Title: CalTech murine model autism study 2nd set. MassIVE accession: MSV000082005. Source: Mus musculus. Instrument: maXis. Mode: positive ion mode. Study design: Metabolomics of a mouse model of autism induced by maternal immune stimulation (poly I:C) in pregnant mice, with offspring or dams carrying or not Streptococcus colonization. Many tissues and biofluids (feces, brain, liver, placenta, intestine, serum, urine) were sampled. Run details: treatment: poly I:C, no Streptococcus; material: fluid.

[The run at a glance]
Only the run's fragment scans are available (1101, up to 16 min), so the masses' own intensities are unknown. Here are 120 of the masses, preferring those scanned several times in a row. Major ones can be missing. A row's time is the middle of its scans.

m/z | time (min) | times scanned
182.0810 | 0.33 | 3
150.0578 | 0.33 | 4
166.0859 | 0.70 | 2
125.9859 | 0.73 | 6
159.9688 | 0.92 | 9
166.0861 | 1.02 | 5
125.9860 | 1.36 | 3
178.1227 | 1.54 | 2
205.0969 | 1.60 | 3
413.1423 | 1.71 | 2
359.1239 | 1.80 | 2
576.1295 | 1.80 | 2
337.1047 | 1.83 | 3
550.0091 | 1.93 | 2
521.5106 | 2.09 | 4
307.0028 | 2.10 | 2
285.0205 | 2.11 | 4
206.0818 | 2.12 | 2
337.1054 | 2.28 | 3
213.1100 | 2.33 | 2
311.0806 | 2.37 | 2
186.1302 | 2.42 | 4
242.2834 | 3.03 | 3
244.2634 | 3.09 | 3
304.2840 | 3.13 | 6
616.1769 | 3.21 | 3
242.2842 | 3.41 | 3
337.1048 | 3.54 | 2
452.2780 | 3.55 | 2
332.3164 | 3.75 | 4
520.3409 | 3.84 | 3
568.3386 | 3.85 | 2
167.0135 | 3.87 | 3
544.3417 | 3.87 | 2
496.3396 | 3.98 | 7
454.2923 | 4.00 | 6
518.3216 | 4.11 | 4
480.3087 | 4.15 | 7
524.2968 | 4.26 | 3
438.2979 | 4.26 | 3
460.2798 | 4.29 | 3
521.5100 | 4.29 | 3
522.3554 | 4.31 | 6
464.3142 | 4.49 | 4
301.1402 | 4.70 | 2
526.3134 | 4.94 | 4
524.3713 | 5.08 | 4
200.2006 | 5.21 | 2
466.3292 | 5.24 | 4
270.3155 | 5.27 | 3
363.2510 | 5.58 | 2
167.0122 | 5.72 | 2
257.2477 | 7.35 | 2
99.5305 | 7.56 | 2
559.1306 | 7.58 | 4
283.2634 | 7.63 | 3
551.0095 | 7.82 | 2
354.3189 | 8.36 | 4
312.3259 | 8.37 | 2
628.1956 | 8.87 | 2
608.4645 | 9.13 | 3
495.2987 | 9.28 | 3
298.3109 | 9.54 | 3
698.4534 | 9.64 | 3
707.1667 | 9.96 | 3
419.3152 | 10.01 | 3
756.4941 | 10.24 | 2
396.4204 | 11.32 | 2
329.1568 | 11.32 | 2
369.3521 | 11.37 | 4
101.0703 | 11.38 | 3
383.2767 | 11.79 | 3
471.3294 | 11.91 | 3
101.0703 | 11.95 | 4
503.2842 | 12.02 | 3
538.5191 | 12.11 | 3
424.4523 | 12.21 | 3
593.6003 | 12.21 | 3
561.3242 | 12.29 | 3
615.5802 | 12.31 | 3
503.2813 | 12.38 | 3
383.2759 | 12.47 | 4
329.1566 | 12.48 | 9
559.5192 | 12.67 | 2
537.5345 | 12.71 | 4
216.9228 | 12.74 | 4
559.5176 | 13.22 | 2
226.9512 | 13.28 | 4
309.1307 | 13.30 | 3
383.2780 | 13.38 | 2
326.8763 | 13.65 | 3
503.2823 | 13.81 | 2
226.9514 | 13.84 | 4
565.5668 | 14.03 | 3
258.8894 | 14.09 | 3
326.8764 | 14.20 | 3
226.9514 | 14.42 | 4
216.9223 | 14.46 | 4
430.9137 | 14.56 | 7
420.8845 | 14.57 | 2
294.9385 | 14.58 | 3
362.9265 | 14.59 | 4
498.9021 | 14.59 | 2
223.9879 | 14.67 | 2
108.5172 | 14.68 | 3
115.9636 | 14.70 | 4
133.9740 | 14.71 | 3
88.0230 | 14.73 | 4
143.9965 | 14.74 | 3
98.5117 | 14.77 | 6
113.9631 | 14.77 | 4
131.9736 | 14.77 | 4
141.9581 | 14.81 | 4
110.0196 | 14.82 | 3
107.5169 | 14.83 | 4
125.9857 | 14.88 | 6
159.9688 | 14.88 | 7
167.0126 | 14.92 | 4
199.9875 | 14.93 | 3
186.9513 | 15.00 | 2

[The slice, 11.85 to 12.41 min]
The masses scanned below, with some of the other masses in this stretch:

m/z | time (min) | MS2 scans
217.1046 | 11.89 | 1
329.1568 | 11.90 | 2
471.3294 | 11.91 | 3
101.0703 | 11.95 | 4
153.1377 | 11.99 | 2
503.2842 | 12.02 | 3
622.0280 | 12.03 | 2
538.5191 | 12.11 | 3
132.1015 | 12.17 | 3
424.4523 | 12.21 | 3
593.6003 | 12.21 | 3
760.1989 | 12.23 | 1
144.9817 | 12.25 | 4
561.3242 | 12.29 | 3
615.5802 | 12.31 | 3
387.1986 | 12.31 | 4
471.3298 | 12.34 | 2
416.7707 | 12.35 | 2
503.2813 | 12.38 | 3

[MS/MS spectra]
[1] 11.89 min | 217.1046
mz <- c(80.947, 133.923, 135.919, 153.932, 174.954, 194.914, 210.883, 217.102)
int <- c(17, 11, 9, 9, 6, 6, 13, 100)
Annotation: Likely inorganic or metal-containing ion. This scan alone may not settle the call.

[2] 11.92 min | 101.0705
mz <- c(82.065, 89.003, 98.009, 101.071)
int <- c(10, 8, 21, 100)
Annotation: Tentative composition C4H9N2O+. This scan alone may not settle the call.

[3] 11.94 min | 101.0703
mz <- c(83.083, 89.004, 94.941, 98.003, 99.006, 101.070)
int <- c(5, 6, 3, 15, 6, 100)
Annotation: Tentative composition C4H9N2O+. This scan alone may not settle the call.

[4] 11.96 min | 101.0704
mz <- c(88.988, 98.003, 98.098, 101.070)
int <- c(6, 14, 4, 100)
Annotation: Tentative composition C4H9N2O+. This scan alone may not settle the call.

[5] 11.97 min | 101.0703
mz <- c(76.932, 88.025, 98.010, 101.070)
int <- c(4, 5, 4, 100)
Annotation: Tentative composition C4H9N2O+. This scan alone may not settle the call.

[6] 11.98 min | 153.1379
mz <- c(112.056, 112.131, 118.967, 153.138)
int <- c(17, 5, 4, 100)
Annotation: Tentative composition C9H17N2+. This scan alone may not settle the call.

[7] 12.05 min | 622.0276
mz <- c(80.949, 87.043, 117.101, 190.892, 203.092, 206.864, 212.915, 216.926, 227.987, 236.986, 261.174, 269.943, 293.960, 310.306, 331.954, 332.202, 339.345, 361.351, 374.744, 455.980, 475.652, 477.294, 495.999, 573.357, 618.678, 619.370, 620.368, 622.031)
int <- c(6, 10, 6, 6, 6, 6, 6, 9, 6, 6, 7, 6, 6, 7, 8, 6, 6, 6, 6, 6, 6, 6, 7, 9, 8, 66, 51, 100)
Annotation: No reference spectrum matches. No confident formula.

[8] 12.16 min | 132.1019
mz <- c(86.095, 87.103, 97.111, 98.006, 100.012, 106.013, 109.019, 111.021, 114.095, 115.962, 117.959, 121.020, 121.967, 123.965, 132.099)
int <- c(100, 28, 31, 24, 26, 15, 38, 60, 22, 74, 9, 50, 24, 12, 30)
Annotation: Ion C6H14NO2+, likely [M+H]+ of C6H13NO2; structure open. Much of the strong signal is not assigned to this ion.

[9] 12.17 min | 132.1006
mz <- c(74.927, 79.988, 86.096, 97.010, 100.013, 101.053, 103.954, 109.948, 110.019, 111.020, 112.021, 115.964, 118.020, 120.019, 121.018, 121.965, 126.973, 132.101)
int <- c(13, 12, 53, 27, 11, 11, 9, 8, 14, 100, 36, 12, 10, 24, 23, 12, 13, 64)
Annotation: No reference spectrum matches. No confident formula. Mass differences fit CH2O2 to 86.096.

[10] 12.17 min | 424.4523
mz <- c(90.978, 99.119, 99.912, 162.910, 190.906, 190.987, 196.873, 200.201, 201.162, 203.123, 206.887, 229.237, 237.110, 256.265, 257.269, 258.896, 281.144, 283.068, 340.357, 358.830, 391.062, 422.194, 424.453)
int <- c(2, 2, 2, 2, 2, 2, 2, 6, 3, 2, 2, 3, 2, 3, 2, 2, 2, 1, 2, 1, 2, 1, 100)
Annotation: Tentative composition C28H58NO+. This scan alone may not settle the call.

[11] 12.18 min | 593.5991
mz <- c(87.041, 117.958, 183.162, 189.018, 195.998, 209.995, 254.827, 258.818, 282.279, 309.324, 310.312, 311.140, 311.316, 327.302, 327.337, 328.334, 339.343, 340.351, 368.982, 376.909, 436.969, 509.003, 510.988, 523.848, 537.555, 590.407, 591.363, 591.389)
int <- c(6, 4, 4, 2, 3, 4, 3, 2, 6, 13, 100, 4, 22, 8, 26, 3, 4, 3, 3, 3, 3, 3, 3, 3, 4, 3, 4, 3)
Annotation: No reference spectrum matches. Candidate ion formulas, none certain: C38H77N2O2+, score 0.31.

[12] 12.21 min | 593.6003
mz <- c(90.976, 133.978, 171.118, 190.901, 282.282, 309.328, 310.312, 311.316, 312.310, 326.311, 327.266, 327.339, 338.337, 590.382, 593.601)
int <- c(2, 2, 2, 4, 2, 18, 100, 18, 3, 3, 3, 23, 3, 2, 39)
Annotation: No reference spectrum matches. Candidate ion formulas, none certain: C38H77N2O2+, score 0.61. The first would be C38H76N2O2 as [M+H]+. Under C38H77N2O2+: fragment formulas: 327.339 C20H43N2O+, 310.312 C20H40NO+, 309.328 C20H41N2+.

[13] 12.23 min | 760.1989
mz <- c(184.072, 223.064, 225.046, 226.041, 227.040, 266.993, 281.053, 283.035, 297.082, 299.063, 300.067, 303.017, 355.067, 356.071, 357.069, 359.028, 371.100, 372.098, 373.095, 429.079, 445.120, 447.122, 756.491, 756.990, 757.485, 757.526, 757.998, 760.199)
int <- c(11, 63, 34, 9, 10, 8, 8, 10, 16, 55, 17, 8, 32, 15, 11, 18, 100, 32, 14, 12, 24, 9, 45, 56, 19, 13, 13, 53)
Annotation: Likely siloxane background ion. This scan alone may not settle the call.

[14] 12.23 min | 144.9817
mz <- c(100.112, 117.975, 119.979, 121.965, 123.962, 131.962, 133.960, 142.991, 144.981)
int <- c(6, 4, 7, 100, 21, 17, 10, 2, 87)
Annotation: Likely inorganic or metal-containing ion.

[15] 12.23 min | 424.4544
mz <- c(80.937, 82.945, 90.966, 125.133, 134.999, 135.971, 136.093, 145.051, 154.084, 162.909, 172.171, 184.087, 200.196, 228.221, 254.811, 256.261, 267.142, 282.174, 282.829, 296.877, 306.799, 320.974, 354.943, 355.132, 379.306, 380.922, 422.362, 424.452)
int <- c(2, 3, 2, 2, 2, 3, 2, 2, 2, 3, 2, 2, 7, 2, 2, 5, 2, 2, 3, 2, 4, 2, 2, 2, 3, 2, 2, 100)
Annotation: Tentative composition C28H58NO+. This scan alone may not settle the call.

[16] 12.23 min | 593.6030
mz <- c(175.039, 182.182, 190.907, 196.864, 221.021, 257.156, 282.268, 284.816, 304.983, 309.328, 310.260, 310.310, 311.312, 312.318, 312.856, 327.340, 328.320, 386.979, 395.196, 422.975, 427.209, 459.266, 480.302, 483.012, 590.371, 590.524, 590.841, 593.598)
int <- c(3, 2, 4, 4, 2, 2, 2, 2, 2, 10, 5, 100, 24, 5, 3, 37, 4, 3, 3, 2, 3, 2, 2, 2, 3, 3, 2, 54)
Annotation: Tentative composition C38H77N2O2+. The call may need more than this one scan.
Fragment ions: 593.598 precursor | 327.340 C20H43N2O+ | 310.310 C20H40NO+ | 309.328 C20H41N2+
Candidates for C38H76N2O2 [M+H]+, with the chance of each: 0.41 CCCCCCCCCCCCCCCCCC(=O)NCCNC(=O)CCCCCCCCCCCCCCCCC | 0.59 not listed

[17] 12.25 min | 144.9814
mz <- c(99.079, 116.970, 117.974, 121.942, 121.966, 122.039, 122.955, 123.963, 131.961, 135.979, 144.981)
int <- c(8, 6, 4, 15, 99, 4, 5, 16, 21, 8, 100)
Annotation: Likely inorganic or metal-containing ion.

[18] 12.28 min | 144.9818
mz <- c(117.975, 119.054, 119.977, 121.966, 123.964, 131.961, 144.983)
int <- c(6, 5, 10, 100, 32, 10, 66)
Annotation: Likely inorganic or metal-containing ion.

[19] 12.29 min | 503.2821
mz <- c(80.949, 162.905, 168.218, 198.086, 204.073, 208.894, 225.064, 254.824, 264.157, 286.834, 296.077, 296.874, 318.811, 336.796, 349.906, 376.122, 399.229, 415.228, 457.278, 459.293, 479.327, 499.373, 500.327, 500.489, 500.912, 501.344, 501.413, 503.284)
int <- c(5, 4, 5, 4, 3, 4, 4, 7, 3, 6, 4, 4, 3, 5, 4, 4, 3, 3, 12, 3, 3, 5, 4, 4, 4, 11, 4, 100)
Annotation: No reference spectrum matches. No confident formula. Mass differences fit CO2 to 459.293, CH2O2 to 457.278.

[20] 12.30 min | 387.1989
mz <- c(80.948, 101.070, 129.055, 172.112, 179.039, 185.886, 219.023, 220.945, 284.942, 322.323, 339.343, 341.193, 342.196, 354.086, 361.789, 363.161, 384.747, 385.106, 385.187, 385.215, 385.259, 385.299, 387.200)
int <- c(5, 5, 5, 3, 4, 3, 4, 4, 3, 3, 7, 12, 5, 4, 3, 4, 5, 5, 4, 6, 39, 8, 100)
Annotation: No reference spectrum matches. No confident formula. Mass differences fit CH2O2 to 341.193.

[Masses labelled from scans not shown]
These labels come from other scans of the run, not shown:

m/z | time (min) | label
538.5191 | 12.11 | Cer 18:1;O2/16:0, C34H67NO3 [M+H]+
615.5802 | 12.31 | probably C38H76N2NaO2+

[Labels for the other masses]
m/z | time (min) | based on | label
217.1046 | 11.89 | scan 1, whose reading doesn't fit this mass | unknown
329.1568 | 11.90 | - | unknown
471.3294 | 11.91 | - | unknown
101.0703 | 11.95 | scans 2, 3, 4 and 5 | tentatively C4H9N2O+
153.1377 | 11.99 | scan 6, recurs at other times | tentatively C9H17N2+ (perhaps background, or a peak's tail)
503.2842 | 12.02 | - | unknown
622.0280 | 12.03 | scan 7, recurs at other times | unknown (perhaps background, or a peak's tail)
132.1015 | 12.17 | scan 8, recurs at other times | probably C6H13NO2 [M+H]+ (the spectrum may be mixed) (perhaps background, or a peak's tail)
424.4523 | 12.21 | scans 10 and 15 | tentatively C28H58NO+
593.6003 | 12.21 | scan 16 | tentatively C38H77N2O2+
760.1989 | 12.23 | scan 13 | probably a siloxane background ion
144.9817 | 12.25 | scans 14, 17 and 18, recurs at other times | probably an inorganic or metal-containing ion (perhaps background, or a peak's tail)
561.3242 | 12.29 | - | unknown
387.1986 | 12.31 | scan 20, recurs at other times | unknown (perhaps background, or a peak's tail)
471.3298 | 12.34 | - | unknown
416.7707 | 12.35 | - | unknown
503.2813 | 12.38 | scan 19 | unknown